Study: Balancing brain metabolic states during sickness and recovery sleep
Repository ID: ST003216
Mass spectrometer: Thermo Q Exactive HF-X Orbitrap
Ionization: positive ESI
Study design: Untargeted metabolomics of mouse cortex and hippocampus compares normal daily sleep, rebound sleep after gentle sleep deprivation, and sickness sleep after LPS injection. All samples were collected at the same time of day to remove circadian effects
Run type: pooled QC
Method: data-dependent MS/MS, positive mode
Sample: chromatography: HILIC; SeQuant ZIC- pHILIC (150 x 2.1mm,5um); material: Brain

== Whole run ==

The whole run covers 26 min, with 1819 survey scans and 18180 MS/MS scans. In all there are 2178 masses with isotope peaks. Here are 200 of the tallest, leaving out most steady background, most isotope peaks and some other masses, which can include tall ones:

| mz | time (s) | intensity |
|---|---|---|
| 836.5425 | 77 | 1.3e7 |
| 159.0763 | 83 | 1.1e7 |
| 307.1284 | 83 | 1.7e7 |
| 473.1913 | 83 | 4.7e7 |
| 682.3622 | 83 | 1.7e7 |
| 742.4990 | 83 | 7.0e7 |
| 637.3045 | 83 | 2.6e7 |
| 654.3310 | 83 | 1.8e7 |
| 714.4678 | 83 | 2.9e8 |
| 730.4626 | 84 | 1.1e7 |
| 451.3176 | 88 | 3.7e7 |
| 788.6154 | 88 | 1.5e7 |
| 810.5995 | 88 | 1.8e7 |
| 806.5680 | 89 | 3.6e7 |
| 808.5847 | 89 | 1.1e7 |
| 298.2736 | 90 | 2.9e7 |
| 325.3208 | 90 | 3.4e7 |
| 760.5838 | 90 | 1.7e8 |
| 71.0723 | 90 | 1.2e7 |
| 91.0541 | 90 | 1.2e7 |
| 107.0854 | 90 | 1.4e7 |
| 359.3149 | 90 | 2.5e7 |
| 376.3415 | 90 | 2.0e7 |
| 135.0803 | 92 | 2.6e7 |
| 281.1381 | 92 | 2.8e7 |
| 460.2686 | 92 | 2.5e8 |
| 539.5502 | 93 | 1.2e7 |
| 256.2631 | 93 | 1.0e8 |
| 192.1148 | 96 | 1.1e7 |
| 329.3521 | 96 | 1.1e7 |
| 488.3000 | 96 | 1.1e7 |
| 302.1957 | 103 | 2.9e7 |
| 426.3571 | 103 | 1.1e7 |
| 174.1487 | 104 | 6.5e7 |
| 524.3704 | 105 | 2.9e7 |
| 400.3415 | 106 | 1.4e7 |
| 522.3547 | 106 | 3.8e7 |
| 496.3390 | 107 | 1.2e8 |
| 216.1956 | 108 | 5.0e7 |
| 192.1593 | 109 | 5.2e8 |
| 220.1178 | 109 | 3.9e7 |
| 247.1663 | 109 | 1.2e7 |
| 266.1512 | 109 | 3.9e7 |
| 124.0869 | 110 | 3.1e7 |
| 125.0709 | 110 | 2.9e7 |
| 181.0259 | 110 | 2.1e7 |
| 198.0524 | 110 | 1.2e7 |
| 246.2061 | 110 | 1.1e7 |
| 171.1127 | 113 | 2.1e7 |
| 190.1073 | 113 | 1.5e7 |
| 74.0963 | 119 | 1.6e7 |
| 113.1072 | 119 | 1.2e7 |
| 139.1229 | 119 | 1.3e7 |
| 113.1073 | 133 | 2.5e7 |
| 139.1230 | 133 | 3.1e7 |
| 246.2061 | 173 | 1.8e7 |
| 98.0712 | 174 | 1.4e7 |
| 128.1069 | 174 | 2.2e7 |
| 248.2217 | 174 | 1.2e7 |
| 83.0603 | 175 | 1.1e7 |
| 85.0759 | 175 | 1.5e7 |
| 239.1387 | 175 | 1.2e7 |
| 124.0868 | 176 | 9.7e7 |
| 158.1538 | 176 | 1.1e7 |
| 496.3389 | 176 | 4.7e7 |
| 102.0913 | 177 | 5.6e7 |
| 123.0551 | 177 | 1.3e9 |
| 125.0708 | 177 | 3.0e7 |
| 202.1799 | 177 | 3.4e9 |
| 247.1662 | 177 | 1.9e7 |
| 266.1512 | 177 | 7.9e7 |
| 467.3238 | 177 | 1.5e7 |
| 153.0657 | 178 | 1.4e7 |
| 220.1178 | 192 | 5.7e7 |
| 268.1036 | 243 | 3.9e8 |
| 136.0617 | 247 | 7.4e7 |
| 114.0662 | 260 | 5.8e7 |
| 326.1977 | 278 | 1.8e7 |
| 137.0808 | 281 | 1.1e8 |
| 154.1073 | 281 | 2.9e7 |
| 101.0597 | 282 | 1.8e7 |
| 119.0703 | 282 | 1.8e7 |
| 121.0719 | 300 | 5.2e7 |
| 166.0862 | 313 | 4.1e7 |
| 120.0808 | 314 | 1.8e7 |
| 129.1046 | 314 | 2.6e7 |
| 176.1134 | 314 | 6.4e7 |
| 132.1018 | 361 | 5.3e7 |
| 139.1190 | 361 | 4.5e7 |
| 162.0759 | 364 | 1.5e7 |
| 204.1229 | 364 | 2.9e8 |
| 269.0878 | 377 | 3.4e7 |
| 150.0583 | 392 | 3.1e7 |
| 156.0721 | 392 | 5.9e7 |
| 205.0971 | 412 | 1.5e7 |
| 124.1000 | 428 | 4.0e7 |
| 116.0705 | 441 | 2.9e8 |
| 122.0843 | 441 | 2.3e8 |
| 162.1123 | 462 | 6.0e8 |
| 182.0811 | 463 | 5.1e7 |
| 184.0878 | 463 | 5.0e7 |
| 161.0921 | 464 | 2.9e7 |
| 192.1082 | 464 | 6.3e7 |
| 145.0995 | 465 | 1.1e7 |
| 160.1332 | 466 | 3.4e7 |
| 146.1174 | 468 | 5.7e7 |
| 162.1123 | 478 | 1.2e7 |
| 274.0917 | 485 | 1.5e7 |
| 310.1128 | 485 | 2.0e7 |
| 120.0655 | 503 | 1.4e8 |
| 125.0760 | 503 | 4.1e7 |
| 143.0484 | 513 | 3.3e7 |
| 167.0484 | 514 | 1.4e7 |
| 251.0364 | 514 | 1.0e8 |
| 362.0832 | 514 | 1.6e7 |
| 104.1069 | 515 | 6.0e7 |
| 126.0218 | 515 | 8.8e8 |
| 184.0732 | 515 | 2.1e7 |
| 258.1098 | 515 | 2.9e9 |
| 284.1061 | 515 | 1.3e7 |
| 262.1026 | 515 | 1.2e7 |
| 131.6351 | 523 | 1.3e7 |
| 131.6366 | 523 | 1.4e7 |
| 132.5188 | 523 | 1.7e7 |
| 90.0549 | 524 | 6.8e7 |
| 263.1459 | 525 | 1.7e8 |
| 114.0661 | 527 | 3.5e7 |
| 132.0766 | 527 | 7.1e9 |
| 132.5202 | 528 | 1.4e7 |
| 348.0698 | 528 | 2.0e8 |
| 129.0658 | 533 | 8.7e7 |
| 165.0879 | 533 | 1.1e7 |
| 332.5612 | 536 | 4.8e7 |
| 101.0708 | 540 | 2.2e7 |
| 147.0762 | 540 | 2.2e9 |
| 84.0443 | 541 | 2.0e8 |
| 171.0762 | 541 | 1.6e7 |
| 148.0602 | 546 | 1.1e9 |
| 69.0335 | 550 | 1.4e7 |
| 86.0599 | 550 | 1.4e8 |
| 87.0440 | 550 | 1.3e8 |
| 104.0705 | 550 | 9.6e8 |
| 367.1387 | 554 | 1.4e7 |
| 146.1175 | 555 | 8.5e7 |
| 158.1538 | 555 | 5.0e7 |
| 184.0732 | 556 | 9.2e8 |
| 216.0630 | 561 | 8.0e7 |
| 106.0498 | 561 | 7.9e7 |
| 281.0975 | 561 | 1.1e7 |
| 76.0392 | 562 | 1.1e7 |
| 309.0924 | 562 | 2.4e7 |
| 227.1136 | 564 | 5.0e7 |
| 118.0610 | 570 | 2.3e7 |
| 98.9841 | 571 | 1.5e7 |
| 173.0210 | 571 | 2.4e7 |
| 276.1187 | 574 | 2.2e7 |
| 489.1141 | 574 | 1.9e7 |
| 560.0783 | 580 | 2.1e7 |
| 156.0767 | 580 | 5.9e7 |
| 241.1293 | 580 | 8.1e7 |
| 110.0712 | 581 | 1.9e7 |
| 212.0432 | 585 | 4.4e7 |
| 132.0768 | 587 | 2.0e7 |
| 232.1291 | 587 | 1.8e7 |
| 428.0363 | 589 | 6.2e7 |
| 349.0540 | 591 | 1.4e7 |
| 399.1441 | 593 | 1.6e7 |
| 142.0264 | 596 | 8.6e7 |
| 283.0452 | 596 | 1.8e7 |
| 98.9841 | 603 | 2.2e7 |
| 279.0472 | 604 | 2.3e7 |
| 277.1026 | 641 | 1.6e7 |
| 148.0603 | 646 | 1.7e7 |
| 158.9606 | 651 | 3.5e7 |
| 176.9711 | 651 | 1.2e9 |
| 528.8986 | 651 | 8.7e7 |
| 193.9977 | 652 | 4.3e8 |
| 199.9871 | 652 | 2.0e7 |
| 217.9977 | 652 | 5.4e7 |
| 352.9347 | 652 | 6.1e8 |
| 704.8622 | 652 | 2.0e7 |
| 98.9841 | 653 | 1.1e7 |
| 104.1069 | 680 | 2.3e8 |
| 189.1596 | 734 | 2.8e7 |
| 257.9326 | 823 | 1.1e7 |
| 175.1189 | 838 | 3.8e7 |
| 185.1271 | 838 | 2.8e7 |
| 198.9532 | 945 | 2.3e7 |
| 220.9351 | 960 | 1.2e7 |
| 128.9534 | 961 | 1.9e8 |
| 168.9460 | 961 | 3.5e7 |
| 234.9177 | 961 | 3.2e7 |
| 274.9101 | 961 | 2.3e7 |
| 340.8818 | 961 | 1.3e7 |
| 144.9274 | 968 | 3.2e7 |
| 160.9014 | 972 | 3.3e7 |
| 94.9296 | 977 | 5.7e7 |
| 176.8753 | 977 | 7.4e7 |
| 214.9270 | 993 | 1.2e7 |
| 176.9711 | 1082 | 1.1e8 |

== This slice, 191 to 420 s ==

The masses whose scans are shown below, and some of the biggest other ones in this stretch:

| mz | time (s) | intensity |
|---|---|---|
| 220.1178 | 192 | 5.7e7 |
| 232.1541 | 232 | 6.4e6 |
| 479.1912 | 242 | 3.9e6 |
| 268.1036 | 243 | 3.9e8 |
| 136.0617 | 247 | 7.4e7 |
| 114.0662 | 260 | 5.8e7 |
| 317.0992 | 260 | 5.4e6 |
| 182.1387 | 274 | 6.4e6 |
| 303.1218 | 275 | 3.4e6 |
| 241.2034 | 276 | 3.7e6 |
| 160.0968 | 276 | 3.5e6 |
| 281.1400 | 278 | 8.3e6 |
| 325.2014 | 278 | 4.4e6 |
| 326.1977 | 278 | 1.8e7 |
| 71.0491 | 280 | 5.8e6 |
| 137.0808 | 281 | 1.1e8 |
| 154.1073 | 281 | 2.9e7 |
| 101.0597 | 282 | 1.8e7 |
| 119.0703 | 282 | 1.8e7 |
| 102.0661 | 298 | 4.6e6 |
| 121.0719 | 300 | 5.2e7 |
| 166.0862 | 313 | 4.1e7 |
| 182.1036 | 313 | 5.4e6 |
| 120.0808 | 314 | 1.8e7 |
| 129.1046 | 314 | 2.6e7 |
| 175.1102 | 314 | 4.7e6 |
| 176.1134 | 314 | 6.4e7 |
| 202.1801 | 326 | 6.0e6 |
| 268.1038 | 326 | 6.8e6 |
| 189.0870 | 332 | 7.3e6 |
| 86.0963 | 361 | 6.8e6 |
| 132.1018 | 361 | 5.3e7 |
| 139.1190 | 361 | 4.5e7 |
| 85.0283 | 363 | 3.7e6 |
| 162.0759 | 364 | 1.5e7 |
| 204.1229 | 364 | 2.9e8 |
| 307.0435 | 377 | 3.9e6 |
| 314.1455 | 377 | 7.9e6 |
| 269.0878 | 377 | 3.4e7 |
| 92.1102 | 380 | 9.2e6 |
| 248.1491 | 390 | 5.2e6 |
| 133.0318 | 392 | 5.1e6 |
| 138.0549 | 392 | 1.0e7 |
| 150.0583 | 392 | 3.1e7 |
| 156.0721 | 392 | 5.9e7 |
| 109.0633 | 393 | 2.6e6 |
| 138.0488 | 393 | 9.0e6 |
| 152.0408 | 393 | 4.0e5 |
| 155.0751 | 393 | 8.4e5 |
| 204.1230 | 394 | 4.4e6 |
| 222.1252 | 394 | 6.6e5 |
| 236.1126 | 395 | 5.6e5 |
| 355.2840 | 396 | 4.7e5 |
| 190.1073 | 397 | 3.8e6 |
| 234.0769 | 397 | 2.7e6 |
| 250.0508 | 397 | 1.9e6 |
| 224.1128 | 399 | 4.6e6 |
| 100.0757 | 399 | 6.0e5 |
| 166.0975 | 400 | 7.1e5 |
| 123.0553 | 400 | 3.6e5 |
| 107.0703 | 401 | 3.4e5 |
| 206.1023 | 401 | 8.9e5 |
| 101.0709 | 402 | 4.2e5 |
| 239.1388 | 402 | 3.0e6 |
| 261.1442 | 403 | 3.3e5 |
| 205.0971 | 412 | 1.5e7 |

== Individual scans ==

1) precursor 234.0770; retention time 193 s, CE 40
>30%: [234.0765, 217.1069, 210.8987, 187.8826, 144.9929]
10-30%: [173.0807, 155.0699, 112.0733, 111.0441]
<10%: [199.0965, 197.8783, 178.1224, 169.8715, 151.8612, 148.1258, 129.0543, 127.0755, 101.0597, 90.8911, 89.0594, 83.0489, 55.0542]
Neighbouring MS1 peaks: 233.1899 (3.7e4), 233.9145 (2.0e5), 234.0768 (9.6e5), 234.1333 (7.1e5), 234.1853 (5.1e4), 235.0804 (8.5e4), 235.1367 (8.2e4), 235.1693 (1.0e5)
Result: C7H17NNaO4S+; most likely C7H17NO4S as [M+Na]+. No structure assigned.

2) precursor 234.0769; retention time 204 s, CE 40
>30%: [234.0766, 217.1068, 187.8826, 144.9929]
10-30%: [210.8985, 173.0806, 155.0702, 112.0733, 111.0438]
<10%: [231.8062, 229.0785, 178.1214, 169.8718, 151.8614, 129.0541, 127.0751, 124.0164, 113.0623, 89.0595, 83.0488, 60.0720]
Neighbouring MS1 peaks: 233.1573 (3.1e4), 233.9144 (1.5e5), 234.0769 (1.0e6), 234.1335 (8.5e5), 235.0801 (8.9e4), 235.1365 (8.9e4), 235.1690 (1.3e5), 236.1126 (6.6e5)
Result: C7H17NNaO4S+; most likely C7H17NO4S as [M+Na]+. No structure assigned.

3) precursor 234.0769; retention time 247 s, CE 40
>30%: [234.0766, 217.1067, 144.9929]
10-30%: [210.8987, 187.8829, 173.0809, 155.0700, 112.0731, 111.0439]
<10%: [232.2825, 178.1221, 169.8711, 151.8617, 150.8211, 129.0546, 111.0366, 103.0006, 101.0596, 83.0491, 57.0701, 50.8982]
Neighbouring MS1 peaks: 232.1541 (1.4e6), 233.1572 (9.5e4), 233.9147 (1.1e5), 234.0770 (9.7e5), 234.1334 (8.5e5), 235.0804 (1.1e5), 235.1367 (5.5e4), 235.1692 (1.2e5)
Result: C7H17NNaO4S+; most likely C7H17NO4S as [M+Na]+. No structure assigned.

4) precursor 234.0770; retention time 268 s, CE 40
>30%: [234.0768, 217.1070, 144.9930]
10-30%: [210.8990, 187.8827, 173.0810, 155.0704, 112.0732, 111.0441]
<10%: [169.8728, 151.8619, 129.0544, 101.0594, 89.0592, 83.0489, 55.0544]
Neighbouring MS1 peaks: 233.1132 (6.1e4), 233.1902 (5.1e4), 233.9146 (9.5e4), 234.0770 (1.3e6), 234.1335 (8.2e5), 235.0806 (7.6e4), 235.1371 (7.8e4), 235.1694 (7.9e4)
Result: C7H17NNaO4S+; most likely C7H17NO4S as [M+Na]+. No structure assigned.

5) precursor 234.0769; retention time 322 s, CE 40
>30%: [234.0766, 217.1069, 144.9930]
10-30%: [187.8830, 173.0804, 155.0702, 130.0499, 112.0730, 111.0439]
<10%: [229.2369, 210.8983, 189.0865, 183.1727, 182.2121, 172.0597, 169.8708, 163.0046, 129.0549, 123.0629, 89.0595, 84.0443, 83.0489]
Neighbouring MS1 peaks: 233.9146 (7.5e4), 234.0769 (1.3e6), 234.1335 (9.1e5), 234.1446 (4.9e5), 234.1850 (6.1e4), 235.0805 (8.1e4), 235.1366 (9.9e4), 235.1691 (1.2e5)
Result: C7H17NNaO4S+; most likely C7H17NO4S as [M+Na]+. No structure assigned. (p = 0.77) Class: Organic sulfonic acids and derivatives. The spectrum may be mixed.
Peak formulas, by exact mass: 83.0489 C5H7O+; 84.0443 C4H6NO+; 111.0439 C6H7O2+; 112.0730 C4H11NNaO+; 129.0549 C6H9O3+; 130.0499 C5H8NO3+; 144.9930 C3H6NaO3S+ (C4H11NO lost); 234.0766 C7H17NNaO4S+ precursor
Chance of each structure for C7H17NO4S [M+Na]+: 0.26 C[N+](C)(CCO)CCCS(=O)(=O)[O-]; 0.74 other

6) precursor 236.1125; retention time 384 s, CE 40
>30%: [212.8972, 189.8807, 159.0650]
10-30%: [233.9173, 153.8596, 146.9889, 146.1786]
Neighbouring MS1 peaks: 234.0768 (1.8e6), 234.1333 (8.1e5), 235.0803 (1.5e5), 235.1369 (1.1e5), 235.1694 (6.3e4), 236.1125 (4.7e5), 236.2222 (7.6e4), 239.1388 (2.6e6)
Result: Composition C9H18NO6+; not identified further. Some main peaks are unassigned, so the spectrum may be mixed.

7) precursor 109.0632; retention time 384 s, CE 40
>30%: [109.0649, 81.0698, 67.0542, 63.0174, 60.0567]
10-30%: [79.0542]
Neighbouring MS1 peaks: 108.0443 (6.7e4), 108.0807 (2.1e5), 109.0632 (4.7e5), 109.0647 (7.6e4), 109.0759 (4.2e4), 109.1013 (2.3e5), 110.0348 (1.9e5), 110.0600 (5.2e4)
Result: Tentative composition C7H9O+.

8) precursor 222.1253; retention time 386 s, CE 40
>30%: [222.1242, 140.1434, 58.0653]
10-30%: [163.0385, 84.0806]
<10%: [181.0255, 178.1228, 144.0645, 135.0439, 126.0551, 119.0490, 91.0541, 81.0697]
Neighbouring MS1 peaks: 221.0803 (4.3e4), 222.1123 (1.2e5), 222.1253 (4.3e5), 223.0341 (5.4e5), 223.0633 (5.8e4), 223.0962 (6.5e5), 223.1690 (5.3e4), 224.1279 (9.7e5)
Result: Small ions: 140.1434 C9H18N+, 126.0551 C6H8NO2+, 91.0541 C7H7+, 84.0806 C5H10N+, 58.0653 C3H8N+. Tentative formulas, best first: C9H21NO3P+ 0.11. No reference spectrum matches.

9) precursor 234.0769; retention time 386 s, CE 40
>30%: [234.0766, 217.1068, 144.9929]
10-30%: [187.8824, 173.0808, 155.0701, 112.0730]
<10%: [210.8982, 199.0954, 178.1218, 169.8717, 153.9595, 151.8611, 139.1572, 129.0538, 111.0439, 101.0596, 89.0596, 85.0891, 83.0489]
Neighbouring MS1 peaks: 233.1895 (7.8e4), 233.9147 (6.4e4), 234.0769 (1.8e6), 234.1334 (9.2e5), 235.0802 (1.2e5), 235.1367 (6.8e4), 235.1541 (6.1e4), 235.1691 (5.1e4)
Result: C7H17NNaO4S+; most likely C7H17NO4S as [M+Na]+. No structure assigned. (p = 0.74). Class: Organic sulfonic acids and derivatives.
Peak formulas, by exact mass: 111.0439 C6H7O2+; 112.0730 C4H11NNaO+; 144.9929 C3H6NaO3S+ (C4H11NO lost); 234.0766 C7H17NNaO4S+ precursor
Chance of each structure for C7H17NO4S [M+Na]+: 0.35 C[N+](C)(CCO)CCCS(=O)(=O)[O-]; 0.65 other

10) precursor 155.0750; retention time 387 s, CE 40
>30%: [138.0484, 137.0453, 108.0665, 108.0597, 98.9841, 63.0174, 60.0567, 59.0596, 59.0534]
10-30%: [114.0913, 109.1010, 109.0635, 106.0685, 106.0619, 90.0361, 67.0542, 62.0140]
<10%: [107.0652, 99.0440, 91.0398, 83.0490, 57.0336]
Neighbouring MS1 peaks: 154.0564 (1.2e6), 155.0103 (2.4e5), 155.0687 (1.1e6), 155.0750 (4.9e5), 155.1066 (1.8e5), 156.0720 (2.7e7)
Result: Small ions: 109.1010 C8H13+. No formula scored well. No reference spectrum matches. The spectrum may be mixed.

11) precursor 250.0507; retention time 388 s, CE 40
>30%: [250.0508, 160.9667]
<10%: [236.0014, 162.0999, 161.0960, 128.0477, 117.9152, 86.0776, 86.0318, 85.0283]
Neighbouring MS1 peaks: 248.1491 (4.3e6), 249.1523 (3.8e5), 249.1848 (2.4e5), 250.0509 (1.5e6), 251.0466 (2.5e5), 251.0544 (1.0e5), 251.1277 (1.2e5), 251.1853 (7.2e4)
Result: [M+K]+ of C7H17NO4S; best candidate, uncertain: C[N+](C)(CCO)CCCS(=O)(=O)[O-]. This ion alone may not settle the call. (p = 0.50).
Peak formulas, by exact mass: 85.0283 C4H5O2+; 128.0477 C4H11KNO+; 160.9667 C3H6KO3S+ (C4H11NO lost); 250.0508 C7H17KNO4S+ precursor

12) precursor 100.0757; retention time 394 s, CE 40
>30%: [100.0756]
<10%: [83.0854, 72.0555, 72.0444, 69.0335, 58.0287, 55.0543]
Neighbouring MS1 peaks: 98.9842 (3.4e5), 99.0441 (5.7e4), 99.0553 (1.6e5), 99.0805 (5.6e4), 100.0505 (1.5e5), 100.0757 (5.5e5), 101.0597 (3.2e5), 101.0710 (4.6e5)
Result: C5H10NO+; most likely C5H9NO as [M+H]+. No structure assigned. (p = 0.79).
Peak formulas, by exact mass: 55.0543 C4H7+ (CH3NO lost); 58.0287 C2H4NO+ (C3H6 lost); 69.0335 C4H5O+ (CH5N lost); 72.0444 C3H6NO+ (C2H4 lost); 100.0756 C5H10NO+ precursor
Chance of each structure for C5H9NO [M+H]+: 0.07 Butyl isocyanate, CCCCN=C=O; 0.07 4-ethylazetidin-2-one, CCC1CC(=O)N1; 0.86 other

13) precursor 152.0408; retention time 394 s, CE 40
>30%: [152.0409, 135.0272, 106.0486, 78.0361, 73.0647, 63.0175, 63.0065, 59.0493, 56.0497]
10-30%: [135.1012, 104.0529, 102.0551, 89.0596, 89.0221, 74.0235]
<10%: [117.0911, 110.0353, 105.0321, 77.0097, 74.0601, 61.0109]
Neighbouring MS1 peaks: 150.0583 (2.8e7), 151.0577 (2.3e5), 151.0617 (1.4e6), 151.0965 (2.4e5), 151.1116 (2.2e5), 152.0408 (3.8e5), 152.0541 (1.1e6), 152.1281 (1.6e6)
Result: Small ions: 74.0235 C2H4NO2+. No formula scored well. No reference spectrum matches. The spectrum may be mixed.

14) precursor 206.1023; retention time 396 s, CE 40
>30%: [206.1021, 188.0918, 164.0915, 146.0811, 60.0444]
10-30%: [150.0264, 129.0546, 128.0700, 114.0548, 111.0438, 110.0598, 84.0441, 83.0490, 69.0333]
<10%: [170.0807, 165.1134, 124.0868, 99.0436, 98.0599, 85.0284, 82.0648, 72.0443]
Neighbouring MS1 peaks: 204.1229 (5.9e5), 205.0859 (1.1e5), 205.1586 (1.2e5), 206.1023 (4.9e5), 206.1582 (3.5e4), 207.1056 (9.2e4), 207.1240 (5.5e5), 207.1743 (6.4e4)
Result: Composition C8H16NO5+; not identified further. (p = 1.00). Class: Organooxygen compounds.
Peak formulas, by exact mass: 60.0444 C2H6NO+; 69.0333 C4H5O+; 72.0443 C3H6NO+; 82.0648 C5H8N+; 83.0490 C5H7O+; 84.0441 C4H6NO+; 85.0284 C4H5O2+; 98.0599 C5H8NO+; 99.0436 C5H7O2+; 110.0598 C6H8NO+; 111.0438 C6H7O2+; 114.0548 C5H8NO2+ (C3H8O3 lost); 128.0700 C6H10NO2+ (C2H6O3 lost); 129.0546 C6H9O3+ (C2H7NO2 lost); 146.0811 C6H12NO3+ (C2H4O2 lost); 164.0915 C6H14NO4+ (C2H2O lost); 170.0807 C8H12NO3+ (2 H2O lost); 188.0918 C8H14NO4+ (H2O lost); 206.1021 C8H16NO5+ precursor

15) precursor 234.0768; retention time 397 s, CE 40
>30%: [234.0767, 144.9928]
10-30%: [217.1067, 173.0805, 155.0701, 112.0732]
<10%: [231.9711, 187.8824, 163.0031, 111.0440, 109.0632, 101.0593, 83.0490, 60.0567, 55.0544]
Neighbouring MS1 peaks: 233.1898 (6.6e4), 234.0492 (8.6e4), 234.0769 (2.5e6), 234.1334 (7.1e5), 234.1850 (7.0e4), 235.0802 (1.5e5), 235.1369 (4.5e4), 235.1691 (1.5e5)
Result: C7H17NNaO4S+; most likely C7H17NO4S as [M+Na]+. No structure assigned. (p = 0.75). Class: Organic sulfonic acids and derivatives.
Peak formulas, by exact mass: 101.0593 C5H9O2+; 109.0632 C5H10NaO+; 111.0440 C6H7O2+; 112.0732 C4H11NNaO+; 144.9928 C3H6NaO3S+ (C4H11NO lost); 234.0767 C7H17NNaO4S+ precursor
Chance of each structure for C7H17NO4S [M+Na]+: 0.35 C[N+](C)(CCO)CCCS(=O)(=O)[O-]; 0.65 other

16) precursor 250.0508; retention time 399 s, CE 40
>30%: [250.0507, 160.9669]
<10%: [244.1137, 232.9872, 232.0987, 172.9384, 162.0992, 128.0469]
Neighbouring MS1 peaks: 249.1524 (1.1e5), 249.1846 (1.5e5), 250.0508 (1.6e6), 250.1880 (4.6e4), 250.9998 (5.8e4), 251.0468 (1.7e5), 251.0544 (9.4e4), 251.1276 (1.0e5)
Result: [M+K]+ of C7H17NO4S; best candidate, uncertain: C[N+](C)(CCO)CCCS(=O)(=O)[O-]. This ion alone may not settle the call. (p = 0.50).
Peak formulas, by exact mass: 128.0469 C4H11KNO+; 160.9669 C3H6KO3S+ (C4H11NO lost); 250.0507 C7H17KNO4S+ precursor

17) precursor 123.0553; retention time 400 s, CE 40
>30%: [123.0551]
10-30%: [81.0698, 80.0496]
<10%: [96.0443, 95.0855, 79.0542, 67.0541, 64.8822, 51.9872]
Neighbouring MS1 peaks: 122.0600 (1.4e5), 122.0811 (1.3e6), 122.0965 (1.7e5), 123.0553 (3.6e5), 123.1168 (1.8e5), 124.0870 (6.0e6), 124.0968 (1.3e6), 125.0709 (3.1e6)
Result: Composition C6H7N2O+; not identified further.

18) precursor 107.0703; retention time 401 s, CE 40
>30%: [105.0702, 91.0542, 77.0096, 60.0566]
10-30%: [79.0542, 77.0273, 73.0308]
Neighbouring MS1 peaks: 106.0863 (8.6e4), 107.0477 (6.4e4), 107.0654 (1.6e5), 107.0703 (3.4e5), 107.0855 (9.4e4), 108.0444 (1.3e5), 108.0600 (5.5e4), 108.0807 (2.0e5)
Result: C4H11O3+; most likely C4H10O3 as [M+H]+. No structure assigned. The spectrum may be mixed.

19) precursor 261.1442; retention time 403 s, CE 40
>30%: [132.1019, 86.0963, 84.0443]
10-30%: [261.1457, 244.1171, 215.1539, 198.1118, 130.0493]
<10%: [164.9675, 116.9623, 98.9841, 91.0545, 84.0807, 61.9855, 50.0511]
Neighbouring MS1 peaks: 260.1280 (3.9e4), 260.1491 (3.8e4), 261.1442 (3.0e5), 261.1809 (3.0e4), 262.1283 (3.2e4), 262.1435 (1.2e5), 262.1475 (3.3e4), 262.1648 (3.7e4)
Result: Putatively gamma-Glutamylleucine (C11H20N2O5, [M+H]+): CC(C)CC(N=C(O)CCC(N)C(=O)O)C(=O)O Regioisomers cannot be ruled out by MS2.
Peak formulas, by exact mass: 84.0443 C4H6NO+; 86.0963 C5H12N+; 130.0493 C5H8NO3+; 132.1019 C6H14NO2+; 198.1118 C10H16NO3+ (CH5NO2 lost); 244.1171 C11H18NO5+ (NH3 lost); 261.1457 C11H21N2O5+ precursor

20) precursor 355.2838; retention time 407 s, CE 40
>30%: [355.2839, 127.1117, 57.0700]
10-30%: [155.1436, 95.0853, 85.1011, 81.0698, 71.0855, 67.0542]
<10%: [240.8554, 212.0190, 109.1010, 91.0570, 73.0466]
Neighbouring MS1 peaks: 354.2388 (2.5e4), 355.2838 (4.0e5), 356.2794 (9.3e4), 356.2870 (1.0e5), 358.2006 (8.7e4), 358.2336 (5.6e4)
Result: Composition C21H39O4+; not identified further. Possibly formed in the source. (p = 0.98).
Peak formulas, by exact mass: 57.0700 C4H9+; 67.0542 C5H7+; 71.0855 C5H11+; 81.0698 C6H9+; 85.1011 C6H13+; 95.0853 C7H11+; 109.1010 C8H13+; 127.1117 C8H15O+; 155.1436 C10H19O+; 355.2839 C21H39O4+ precursor

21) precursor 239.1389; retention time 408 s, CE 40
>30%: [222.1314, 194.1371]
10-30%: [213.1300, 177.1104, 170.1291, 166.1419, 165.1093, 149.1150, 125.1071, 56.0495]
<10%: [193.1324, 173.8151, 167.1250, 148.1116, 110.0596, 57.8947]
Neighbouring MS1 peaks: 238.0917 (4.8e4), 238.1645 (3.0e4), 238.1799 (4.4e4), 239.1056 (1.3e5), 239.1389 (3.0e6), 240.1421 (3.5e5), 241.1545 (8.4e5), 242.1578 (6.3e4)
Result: Small ions: 148.1116 C10H14N+, 125.1071 C7H13N2+, 110.0596 C6H8NO+, 56.0495 C3H6N+. No formula scored well. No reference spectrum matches.

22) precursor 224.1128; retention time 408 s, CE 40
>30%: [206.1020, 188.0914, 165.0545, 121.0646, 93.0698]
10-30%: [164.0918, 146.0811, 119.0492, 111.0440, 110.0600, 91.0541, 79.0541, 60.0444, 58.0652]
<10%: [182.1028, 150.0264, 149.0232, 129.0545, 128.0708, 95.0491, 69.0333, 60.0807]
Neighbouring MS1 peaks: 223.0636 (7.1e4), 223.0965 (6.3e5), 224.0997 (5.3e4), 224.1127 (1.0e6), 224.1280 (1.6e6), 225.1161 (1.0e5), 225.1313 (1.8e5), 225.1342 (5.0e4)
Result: C8H18NO6+; most likely C8H17NO6 as [M+H]+. No structure assigned. (p = 0.99). Class: Organooxygen compounds.
Peak formulas, by exact mass: 58.0652 C3H8N+; 60.0444 C2H6NO+; 60.0807 C3H10N+; 69.0333 C4H5O+; 79.0541 C6H7+; 91.0541 C7H7+; 93.0698 C7H9+; 95.0491 C6H7O+; 110.0600 C6H8NO+; 111.0440 C6H7O2+; 128.0708 C6H10NO2+; 129.0545 C6H9O3+; 146.0811 C6H12NO3+ (C2H6O3 lost); 164.0918 C6H14NO4+ (C2H4O2 lost); 182.1028 C6H16NO5+ (C2H2O lost); 188.0914 C8H14NO4+ (2 H2O lost); 206.1020 C8H16NO5+ (H2O lost)
Chance of each structure for C8H17NO6 [M+H]+: 0.23 N-(1,3,4,5,6-pentahydroxyhexan-2-yl)acetamide, CC(=O)NC(CO)C(O)C(O)C(O)CO; 0.11 N-[(2S,3R,4R,5R)-2,3,4,5,6-pentahydroxyhexyl]acetamide, CC(=O)NCC(O)C(O)C(O)C(O)CO; 0.05 CC(=O)NCC(O)OC(CO)C(O)CO; 0.61 other

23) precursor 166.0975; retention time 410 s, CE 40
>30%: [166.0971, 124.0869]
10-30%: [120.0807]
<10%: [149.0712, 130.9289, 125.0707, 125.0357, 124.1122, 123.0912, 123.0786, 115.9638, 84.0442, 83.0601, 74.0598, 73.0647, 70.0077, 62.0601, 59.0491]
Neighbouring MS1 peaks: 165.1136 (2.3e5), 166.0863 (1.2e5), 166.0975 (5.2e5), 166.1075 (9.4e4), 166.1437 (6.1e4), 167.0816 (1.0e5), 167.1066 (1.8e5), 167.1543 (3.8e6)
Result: C8H12N3O+; most likely C8H11N3O as [M+H]+. No structure assigned. (p = 0.84).
Peak formulas, by exact mass: 73.0647 C4H9O+ (C4H3N3 lost); 74.0598 C3H8NO+ (C5H4N2 lost); 124.0869 C6H10N3+ (C2H2O lost); 125.0707 C6H9N2O+ (C2H3N lost); 149.0712 C8H9N2O+ (NH3 lost); 166.0971 C8H12N3O+ precursor

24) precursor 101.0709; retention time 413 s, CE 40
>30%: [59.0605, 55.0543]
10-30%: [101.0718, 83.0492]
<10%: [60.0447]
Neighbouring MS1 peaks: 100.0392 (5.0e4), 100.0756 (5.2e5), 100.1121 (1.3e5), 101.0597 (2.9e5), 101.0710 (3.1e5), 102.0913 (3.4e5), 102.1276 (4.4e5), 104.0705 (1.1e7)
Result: C4H9N2O+; most likely C4H8N2O as [M+H]+. No structure assigned. (p = 0.97).
Peak formulas, by exact mass: 59.0605 C2H7N2+ (C2H2O lost); 60.0447 C2H6NO+ (C2H3N lost); 101.0718 C4H9N2O+ precursor

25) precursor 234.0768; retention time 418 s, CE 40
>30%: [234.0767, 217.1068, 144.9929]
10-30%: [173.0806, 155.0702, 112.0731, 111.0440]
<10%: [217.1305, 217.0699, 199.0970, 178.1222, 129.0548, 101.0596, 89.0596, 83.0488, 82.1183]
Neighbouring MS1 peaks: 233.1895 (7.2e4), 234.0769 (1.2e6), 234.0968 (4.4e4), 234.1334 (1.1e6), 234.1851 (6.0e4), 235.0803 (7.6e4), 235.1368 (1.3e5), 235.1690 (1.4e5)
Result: C7H17NNaO4S+; most likely C7H17NO4S as [M+Na]+. No structure assigned. (p = 0.75). Class: Organic sulfonic acids and derivatives.
Peak formulas, by exact mass: 83.0488 C5H7O+; 101.0596 C5H9O2+; 111.0440 C6H7O2+; 112.0731 C4H11NNaO+; 129.0548 C6H9O3+; 144.9929 C3H6NaO3S+ (C4H11NO lost); 234.0767 C7H17NNaO4S+ precursor
Chance of each structure for C7H17NO4S [M+Na]+: 0.35 C[N+](C)(CCO)CCCS(=O)(=O)[O-]; 0.65 other

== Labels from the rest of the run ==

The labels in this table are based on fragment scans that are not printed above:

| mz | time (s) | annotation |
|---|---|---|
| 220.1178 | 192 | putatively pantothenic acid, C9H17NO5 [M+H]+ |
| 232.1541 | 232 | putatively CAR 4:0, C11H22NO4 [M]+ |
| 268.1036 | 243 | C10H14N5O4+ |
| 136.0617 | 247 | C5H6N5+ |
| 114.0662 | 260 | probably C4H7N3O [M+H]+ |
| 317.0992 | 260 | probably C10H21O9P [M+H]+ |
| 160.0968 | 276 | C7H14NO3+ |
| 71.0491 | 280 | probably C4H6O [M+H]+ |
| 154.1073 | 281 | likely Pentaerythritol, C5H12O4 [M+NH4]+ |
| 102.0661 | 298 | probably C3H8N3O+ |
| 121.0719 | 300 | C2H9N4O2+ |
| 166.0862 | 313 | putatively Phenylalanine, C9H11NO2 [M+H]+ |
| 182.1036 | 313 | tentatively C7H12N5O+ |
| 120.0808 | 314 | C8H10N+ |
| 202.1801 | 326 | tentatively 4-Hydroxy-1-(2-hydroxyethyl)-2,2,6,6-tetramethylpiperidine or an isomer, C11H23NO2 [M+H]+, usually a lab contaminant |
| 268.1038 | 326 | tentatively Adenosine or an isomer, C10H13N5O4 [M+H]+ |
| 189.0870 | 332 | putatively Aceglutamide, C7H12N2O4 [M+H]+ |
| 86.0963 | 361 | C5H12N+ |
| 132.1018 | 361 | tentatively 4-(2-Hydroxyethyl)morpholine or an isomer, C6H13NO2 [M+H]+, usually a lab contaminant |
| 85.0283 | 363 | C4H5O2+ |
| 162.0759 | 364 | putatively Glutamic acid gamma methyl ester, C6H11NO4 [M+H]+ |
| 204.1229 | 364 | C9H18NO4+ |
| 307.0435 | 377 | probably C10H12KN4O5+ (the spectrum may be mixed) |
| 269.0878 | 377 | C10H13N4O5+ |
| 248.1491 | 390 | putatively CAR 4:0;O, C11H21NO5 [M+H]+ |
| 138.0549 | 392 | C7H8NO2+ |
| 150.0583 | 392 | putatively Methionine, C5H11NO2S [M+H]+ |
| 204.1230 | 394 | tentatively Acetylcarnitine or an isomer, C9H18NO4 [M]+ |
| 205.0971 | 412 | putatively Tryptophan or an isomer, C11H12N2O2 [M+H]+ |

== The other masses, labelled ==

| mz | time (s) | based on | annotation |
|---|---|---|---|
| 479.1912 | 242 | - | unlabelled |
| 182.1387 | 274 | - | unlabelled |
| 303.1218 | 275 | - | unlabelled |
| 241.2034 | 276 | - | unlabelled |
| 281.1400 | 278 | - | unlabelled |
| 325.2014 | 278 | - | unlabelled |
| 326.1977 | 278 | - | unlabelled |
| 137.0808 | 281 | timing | probably [M+H]+ of the molecule that gives 154.1073 (likely Pentaerythritol) |
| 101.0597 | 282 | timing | probably [M+H-2H2O]+ of the molecule that gives 154.1073 (likely Pentaerythritol) |
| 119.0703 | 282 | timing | probably [M+H-H2O]+ of the molecule that gives 154.1073 (likely Pentaerythritol) |
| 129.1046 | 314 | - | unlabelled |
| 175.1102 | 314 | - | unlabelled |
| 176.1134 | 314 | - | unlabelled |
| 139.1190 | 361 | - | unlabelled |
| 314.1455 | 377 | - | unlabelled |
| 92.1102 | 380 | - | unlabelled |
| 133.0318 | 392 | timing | probably [M+H-NH3]+ of the molecule that gives 150.0583 (putatively Methionine) |
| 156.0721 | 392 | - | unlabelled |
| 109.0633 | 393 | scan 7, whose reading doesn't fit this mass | unlabelled |
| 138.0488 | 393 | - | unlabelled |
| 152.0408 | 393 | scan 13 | unlabelled |
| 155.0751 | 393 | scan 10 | unlabelled |
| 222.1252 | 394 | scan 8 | unlabelled |
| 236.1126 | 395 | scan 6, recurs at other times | probably C9H18NO6+ (the spectrum may be mixed) (perhaps background, or a peak's tail) |
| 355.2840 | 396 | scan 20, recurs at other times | C21H39O4+ (perhaps background, or a peak's tail) |
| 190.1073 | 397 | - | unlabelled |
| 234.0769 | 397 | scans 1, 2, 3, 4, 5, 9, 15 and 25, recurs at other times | probably C7H17NO4S [M+Na]+ (perhaps background, or a peak's tail) |
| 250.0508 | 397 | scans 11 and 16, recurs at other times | tentatively C[N+](C)(CCO)CCCS(=O)(=O)[O-], C7H17NO4S [M+K]+, usually a lab contaminant (perhaps background, or a peak's tail) |
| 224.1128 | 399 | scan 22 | probably C8H17NO6 [M+H]+ |
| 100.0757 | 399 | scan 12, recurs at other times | probably C5H9NO [M+H]+ (perhaps background, or a peak's tail) |
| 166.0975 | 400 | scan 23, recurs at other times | probably C8H11N3O [M+H]+ (perhaps background, or a peak's tail) |
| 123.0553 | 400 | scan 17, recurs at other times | probably C6H7N2O+ (perhaps background, or a peak's tail) |
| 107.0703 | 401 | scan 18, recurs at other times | probably C4H10O3 [M+H]+ (the spectrum may be mixed) (perhaps background, or a peak's tail) |
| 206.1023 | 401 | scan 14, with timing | probably [M+H-H2O]+ of the molecule that gives 224.1128 (C8H17NO6) |
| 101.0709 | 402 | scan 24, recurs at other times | probably C4H8N2O [M+H]+ (perhaps background, or a peak's tail) |
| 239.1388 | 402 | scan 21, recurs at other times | unlabelled (perhaps background, or a peak's tail) |
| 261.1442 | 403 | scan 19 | putatively gamma-Glutamylleucine or an isomer, C11H20N2O5 [M+H]+ |

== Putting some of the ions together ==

- At 281 s, 4 masses probably come from one molecule, likely Pentaerythritol (C5H12O4): 154.1073 [M+NH4]+, 137.0808 [M+H]+, 119.0703 [M+H-H2O]+ and 101.0597 [M+H-2H2O]+.
- At 392 s, 2 masses probably come from one molecule, putatively Methionine (C5H11NO2S): 150.0583 [M+H]+ and 133.0318 [M+H-NH3]+.
- At 399 s, 2 masses probably come from one molecule, C8H17NO6: 224.1128 [M+H]+ and 206.1023 [M+H-H2O]+.